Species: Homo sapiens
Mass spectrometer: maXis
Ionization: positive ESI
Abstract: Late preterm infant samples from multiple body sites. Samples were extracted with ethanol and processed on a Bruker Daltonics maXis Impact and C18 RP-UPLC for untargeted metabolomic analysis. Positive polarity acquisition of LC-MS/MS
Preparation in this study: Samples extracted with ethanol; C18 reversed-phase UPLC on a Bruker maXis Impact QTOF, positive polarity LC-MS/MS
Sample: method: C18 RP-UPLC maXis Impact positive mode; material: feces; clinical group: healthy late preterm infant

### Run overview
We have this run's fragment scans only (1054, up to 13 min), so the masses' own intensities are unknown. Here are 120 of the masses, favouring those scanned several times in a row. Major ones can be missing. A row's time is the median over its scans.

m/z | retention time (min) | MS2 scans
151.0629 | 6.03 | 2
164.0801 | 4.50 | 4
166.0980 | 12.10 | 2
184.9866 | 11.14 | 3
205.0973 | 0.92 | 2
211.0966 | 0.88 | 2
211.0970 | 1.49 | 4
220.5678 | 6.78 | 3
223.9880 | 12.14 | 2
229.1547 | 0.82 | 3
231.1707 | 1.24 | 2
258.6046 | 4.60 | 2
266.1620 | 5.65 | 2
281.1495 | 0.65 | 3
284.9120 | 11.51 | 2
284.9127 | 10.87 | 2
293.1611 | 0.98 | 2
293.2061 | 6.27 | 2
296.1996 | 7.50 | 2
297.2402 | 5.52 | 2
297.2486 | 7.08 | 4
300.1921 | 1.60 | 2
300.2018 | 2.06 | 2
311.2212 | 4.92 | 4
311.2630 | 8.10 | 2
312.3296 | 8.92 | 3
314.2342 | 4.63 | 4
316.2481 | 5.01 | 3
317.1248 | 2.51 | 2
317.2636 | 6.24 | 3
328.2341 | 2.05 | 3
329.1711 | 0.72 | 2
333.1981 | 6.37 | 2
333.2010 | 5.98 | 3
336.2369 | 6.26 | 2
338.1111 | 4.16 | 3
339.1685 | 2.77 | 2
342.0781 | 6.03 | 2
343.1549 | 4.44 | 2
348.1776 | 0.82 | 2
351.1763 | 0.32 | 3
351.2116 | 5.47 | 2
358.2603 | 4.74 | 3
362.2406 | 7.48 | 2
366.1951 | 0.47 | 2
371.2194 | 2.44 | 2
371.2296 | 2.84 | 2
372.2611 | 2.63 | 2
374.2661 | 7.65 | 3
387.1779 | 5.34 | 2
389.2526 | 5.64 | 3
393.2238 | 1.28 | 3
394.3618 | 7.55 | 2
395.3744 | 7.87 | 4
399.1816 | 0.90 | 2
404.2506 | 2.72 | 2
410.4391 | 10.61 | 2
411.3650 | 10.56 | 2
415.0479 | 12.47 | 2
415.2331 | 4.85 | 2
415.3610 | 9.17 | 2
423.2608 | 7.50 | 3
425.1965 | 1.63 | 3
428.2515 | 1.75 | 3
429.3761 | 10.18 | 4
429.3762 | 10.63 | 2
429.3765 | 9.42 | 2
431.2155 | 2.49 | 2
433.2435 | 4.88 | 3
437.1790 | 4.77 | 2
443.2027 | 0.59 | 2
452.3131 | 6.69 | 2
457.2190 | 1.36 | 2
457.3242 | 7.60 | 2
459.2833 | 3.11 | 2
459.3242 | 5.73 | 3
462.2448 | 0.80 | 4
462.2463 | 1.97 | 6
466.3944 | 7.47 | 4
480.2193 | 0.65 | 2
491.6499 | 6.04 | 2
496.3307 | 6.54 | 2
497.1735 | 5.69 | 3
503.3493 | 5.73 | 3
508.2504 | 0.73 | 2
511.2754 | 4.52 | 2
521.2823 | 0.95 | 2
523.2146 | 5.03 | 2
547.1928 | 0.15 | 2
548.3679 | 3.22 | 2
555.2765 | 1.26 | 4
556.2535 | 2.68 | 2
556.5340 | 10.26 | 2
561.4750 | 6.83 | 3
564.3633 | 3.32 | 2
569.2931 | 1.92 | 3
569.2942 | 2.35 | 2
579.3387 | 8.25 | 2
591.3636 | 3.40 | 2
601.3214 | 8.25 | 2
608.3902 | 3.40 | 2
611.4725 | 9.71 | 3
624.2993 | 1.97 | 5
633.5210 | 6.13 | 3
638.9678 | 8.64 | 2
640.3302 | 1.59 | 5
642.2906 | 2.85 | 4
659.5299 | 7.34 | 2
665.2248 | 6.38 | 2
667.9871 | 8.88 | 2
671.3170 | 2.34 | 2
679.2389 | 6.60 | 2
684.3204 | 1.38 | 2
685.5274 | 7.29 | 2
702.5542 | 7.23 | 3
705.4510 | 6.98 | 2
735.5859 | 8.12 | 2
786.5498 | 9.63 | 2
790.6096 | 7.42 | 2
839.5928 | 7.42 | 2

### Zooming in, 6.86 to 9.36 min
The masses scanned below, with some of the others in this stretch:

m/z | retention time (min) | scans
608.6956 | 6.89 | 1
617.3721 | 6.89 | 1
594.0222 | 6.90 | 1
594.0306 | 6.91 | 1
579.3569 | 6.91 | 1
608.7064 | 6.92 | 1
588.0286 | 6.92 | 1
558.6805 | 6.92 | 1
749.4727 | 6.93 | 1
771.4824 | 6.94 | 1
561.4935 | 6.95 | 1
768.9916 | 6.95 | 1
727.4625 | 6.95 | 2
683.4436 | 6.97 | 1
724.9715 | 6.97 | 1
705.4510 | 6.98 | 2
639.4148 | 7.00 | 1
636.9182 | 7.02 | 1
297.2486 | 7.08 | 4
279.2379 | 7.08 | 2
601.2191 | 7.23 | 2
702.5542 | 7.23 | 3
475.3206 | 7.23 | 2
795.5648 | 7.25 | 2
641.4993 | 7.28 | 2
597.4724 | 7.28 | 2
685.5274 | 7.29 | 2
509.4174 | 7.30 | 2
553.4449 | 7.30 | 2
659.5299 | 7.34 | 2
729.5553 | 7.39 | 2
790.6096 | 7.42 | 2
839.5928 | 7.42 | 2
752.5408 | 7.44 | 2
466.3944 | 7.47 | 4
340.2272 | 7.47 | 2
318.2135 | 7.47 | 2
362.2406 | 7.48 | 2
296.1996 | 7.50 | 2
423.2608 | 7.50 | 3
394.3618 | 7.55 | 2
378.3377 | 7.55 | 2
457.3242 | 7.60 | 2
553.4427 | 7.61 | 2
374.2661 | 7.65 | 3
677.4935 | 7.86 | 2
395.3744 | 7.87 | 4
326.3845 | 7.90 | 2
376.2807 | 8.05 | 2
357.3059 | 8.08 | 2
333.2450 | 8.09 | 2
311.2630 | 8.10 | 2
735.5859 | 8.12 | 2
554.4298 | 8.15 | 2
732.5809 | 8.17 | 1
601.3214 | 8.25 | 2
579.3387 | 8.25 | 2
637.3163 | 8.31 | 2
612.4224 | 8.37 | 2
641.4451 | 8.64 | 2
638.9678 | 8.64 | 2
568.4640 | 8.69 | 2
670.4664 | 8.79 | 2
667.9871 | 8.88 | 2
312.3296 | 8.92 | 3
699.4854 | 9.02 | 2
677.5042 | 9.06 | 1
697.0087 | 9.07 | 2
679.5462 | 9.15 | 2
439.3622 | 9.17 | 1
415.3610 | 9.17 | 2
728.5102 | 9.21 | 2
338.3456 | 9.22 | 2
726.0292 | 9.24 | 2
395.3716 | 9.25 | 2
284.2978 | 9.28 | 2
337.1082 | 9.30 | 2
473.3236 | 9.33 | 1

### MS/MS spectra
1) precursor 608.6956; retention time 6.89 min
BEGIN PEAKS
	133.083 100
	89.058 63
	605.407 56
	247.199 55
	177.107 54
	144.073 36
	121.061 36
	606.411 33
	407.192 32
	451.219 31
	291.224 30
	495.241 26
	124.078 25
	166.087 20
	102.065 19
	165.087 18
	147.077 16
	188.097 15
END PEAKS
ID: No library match. No confident formula. Fragments with one fitting formula: 124.078 C7H10NO+.

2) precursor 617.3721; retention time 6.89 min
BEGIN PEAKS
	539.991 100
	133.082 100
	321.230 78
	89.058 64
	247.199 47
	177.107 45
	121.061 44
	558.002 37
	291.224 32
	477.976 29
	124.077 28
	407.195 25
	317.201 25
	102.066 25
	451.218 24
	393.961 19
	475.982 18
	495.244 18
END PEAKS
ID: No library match. No confident formula.

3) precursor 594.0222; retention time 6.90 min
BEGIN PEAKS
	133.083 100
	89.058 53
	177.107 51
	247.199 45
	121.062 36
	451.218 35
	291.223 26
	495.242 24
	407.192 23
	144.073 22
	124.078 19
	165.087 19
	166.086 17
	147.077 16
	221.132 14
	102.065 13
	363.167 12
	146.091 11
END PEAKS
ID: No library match. No confident formula. Fragments with one fitting formula: 124.078 C7H10NO+.

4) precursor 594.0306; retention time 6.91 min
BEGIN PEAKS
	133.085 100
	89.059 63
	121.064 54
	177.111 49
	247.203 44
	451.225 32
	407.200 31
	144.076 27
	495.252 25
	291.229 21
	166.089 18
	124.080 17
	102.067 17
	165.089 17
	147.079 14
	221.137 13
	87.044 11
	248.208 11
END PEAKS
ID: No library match. No confident formula. Fragments with one fitting formula: 144.076 C5H10N3O2+, 89.059 C4H9O2+, 87.044 C4H7O2+.

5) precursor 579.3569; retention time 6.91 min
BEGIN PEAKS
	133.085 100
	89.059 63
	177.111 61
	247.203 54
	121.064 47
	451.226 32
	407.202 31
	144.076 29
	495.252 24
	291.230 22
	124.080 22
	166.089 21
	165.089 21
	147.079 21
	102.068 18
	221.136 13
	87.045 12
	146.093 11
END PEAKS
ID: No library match. No confident formula. Fragments with one fitting formula: 89.059 C4H9O2+, 87.045 C4H7O2+.

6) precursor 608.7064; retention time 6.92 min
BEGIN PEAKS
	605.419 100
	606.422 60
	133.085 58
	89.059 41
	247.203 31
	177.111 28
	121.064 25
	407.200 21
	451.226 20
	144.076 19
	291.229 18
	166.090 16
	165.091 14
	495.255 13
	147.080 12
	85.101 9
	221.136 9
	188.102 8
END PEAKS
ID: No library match. No confident formula. Fragments with one fitting formula: 89.059 C4H9O2+, 85.101 C6H13+.

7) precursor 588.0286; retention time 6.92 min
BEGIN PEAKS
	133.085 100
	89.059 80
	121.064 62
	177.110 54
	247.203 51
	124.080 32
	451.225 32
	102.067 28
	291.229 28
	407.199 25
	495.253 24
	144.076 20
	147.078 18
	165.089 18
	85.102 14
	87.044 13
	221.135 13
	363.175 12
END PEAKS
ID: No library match. No confident formula. Fragments with one fitting formula: 144.076 C5H10N3O2+, 89.059 C4H9O2+, 87.044 C4H7O2+, 85.102 C6H13+.

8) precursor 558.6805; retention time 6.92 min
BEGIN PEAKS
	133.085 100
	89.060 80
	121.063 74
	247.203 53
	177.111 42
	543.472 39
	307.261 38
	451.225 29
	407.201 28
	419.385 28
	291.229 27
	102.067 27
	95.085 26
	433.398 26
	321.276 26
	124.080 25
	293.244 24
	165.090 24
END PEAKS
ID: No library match. No confident formula. Fragments with one fitting formula: 89.060 C4H9O2+.

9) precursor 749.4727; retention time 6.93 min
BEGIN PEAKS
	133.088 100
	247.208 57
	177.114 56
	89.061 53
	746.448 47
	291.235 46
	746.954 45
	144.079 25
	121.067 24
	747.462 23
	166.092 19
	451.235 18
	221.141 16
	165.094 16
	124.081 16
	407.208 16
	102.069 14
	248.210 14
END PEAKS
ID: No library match. No confident formula. Fragments with one fitting formula: 89.061 C4H9O2+.

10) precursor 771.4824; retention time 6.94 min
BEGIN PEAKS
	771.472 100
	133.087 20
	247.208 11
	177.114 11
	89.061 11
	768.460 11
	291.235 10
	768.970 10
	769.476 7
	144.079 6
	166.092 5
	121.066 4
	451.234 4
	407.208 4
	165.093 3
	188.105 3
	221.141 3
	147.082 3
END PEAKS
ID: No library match. No confident formula. Fragments with one fitting formula: 89.061 C4H9O2+.

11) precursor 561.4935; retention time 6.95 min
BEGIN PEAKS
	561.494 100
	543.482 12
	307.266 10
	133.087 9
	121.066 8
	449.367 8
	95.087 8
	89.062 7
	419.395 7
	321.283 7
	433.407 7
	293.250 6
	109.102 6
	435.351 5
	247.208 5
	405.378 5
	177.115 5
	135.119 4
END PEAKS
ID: The ion is C36H65O4+. A better scan would help confirm this. (p = 0.97)

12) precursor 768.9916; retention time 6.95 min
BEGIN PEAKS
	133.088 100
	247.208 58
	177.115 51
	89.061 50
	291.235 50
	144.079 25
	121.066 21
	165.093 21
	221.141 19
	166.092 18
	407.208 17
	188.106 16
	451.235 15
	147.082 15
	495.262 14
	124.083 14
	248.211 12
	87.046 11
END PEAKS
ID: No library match. No confident formula. Fragments with one fitting formula: 89.061 C4H9O2+, 87.046 C4H7O2+.

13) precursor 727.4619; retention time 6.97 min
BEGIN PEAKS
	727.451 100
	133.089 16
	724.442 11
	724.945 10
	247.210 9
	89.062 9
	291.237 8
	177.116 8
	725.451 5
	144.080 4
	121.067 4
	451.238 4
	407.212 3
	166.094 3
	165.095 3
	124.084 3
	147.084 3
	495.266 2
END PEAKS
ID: Ion formula probably C37H68NaO12+. This ion alone may not settle the call.

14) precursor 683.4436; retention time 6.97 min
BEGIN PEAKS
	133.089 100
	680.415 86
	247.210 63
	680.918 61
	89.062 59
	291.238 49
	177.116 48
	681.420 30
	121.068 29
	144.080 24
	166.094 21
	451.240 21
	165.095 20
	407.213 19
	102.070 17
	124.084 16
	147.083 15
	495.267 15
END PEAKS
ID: Ion formula probably C35H64NaO11+. A better scan would help confirm this.

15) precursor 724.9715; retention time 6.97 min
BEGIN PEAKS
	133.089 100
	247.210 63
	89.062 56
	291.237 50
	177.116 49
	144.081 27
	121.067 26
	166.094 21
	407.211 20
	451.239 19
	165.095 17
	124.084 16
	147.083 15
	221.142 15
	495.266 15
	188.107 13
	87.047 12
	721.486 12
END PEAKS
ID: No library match. No confident formula. Fragments with one fitting formula: 89.062 C4H9O2+.

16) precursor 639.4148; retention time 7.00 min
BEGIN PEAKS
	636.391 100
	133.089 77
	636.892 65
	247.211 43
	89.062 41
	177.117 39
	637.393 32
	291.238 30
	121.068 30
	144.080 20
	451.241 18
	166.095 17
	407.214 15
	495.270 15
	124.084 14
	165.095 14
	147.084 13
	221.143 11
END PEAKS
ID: Ion formula probably C33H60NaO10+. A better scan would help confirm this.

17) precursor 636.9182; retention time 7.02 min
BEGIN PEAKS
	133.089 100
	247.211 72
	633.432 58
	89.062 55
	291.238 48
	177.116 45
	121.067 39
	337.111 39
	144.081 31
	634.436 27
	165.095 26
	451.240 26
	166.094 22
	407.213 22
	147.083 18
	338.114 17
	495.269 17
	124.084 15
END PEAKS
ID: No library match. No confident formula.

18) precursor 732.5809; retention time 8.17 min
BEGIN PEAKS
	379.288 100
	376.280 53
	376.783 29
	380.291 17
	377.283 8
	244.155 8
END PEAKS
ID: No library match. Candidate ion formulas, none certain: C44H78NO7+ 0.11.

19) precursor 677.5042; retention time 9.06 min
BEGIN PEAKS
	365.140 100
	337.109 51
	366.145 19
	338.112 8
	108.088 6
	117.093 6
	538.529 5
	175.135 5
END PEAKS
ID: Ion formula probably C37H70N2NaO7+. A better scan would help confirm this.

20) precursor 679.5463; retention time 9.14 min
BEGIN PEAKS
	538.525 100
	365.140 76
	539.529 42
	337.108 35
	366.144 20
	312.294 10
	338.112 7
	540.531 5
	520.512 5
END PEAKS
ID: Likely formula C36H75N2O7P ([M+H]+, ion C36H76N2O7P+). (p = 0.87) Likely class: Organic phosphoric acids and derivatives. A better scan would help confirm this.

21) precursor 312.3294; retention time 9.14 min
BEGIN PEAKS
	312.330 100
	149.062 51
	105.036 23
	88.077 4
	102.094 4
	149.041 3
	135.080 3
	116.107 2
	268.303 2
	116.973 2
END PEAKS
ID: The ion is C20H42NO+. A better scan would help confirm this.

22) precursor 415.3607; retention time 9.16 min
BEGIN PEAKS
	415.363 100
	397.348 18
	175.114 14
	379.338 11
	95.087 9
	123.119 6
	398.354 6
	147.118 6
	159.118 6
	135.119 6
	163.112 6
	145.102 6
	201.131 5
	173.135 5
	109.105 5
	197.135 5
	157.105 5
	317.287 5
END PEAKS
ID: Likely formula C28H46O2 ([M+H]+, ion C28H47O2+). A better scan would help confirm this. (p = 0.77).
Candidates for C28H46O2 [M+H]+, with the chance of each: CC(C)C(C)CCC(C)C1CCC2C3C(C=O)=C4CC(O)CCC4(C)C3CCC12C 0.16; CCC(CCCC1CCC2C3C(=O)C=C4CC(O)CCC4(C)C3CCC12C)C(C)C 0.09; CC(CCCC(C)(C)C)C1CCC2C3C(=O)C=C4CC(O)CCC4(C)C3CCC12C 0.07; 7-Ketocampesterol, CC(C)C(C)CCC(C)C1CCC2C3C(=O)C=C4CC(O)CCC4(C)C3CCC12C 0.06; C=C1C(O)CC(=CC=C2CCCC3(C)C2CCC3C(C)CCCC(C)(C)C)CC1O 0.04; something else 0.58

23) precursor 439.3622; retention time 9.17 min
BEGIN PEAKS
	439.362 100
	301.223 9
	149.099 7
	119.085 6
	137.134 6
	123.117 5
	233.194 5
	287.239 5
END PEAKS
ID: Likely formula C30H46O2 ([M+H]+, ion C30H47O2+). (p = 0.81) Likely class: Prenol lipids.

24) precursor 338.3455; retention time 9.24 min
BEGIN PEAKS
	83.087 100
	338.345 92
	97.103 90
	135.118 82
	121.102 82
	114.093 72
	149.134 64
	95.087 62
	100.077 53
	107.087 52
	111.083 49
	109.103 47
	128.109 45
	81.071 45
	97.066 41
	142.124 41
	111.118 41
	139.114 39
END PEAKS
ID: Fragment formulas: 97.103 C7H13+, 83.087 C6H11+. A weak lead: FA 22:1 amide, C22H43NO, [M+H]+. (p = 0.50)

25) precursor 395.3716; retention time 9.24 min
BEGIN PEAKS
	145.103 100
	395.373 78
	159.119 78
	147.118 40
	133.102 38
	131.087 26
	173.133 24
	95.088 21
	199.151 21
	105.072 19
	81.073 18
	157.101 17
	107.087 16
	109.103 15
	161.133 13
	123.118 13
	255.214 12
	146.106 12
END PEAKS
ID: Likely formula C29H50O2 ([M+H-2H2O]+, ion C29H47+). (p = 0.90) Likely class: Steroids and steroid derivatives.

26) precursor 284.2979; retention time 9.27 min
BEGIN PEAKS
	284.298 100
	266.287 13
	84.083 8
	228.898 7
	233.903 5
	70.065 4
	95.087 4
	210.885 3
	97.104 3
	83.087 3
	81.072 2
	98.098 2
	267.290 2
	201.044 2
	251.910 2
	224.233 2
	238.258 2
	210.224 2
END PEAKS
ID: Likely formula C18H37NO ([M+H]+, ion C18H38NO+).

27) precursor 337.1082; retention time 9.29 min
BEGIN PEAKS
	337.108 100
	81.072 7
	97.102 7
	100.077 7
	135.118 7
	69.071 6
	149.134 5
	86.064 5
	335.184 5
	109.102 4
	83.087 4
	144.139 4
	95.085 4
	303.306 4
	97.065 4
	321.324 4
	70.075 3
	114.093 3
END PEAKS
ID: Ion formula probably C18H18NaO5+. A better scan would help confirm this. (p = 0.82)

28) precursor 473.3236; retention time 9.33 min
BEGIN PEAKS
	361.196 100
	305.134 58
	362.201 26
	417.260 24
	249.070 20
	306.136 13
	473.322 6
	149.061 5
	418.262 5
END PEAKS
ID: Likely formula C29H45O3P ([M+H]+, ion C29H46O3P+). (p = 0.86). Likely class: Benzene and substituted derivatives. A better scan would help confirm this.
Candidates for C29H45O3P [M+H]+, with the chance of each: CC(C)(C)c1ccc(OP(C)(=O)Oc2ccc(C(C)(C)C)cc2C(C)(C)C)c(C(C)(C)C)c1 0.20; bis(2,4-ditert-butylphenyl) methyl phosphite, COP(Oc1ccc(C(C)(C)C)cc1C(C)(C)C)Oc1ccc(C(C)(C)C)cc1C(C)(C)C 0.11; Cc1cc(C(C)(C)C)c(OP(O)Oc2ccc(C(C)(C)C)cc2C(C)(C)C)c(C(C)(C)C)c1 0.09; something else 0.60

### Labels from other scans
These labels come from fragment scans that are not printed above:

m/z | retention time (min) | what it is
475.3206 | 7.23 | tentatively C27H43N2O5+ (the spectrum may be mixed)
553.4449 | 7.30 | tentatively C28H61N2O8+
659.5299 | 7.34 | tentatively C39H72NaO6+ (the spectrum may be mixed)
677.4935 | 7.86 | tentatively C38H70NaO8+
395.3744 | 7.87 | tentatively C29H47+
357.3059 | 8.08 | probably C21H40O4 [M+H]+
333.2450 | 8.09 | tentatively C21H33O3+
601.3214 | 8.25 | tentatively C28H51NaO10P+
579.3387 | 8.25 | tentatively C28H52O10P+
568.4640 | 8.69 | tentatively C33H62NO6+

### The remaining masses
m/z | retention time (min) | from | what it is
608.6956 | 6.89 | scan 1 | no label
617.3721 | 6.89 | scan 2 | no label
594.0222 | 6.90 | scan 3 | no label
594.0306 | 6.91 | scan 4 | no label
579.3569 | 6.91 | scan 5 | no label
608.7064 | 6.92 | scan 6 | no label
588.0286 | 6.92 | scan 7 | no label
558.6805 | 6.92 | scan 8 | no label
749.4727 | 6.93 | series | probably an ethoxylated polymer, one of a series with steps of C2H4O
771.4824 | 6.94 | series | probably an ethoxylated polymer, one of a series with steps of C2H4O
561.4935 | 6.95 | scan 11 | probably C36H65O4+
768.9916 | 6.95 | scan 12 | no label
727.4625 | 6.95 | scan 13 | tentatively C37H68NaO12+, in a PEG-type series, so probably a contaminant
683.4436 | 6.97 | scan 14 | tentatively C35H64NaO11+
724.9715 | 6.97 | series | probably an ethoxylated polymer, one of a series with steps of C2H4O
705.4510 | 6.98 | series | probably an ethoxylated polymer, one of a series with steps of C2H4O
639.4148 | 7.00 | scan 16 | tentatively C33H60NaO10+
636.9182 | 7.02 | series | probably an ethoxylated polymer, one of a series with steps of C2H4O
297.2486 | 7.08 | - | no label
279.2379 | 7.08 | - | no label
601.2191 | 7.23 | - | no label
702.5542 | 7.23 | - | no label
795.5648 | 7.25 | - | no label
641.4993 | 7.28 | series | probably an ethoxylated polymer, one of a series with steps of C2H4O
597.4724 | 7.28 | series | probably an ethoxylated polymer, one of a series with steps of C2H4O
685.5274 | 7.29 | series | probably an ethoxylated polymer, one of a series with steps of C2H4O
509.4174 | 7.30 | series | probably an ethoxylated polymer, one of a series with steps of C2H4O
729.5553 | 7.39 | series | probably an ethoxylated polymer, one of a series with steps of C2H4O
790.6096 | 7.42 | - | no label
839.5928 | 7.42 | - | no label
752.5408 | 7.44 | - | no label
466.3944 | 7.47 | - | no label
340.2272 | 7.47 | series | probably an ethoxylated polymer, one of a series with steps of C2H4O
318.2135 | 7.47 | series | probably an ethoxylated polymer, one of a series with steps of C2H4O
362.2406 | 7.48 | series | probably an ethoxylated polymer, one of a series with steps of C2H4O
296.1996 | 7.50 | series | probably an ethoxylated polymer, one of a series with steps of C2H4O
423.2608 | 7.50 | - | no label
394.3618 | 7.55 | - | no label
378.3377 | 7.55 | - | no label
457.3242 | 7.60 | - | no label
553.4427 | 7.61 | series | probably an ethoxylated polymer, one of a series with steps of C2H4O
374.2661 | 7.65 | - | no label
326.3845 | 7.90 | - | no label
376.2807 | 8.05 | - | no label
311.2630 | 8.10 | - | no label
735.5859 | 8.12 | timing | probably [2M+Na]+ of the molecule that gives 357.3059 (C21H40O4)
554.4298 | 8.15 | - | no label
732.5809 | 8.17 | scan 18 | no label
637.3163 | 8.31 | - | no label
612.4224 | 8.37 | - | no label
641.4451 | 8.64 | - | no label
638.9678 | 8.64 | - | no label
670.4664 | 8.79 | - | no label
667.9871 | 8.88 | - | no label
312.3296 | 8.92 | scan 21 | probably C20H42NO+
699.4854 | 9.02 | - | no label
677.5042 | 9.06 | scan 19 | tentatively C37H70N2NaO7+
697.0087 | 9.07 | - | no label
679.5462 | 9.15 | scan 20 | probably C36H75N2O7P [M+H]+
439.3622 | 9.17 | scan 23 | probably C30H46O2 [M+H]+
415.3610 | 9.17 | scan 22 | probably C28H46O2 [M+H]+
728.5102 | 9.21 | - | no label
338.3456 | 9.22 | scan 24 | tentatively FA 22:1 amide, C22H43NO [M+H]+, usually a lab contaminant
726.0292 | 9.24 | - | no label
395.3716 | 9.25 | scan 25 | probably C29H50O2 [M+H-2H2O]+
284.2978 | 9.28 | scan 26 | probably C18H37NO [M+H]+
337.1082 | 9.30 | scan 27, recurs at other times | tentatively C18H18NaO5+ (perhaps background, or a peak's tail)
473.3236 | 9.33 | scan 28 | probably C29H45O3P [M+H]+

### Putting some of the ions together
- At 8.08 min, 2 masses probably come from one molecule, C21H40O4: 357.3059 [M+H]+ and 735.5859 [2M+Na]+.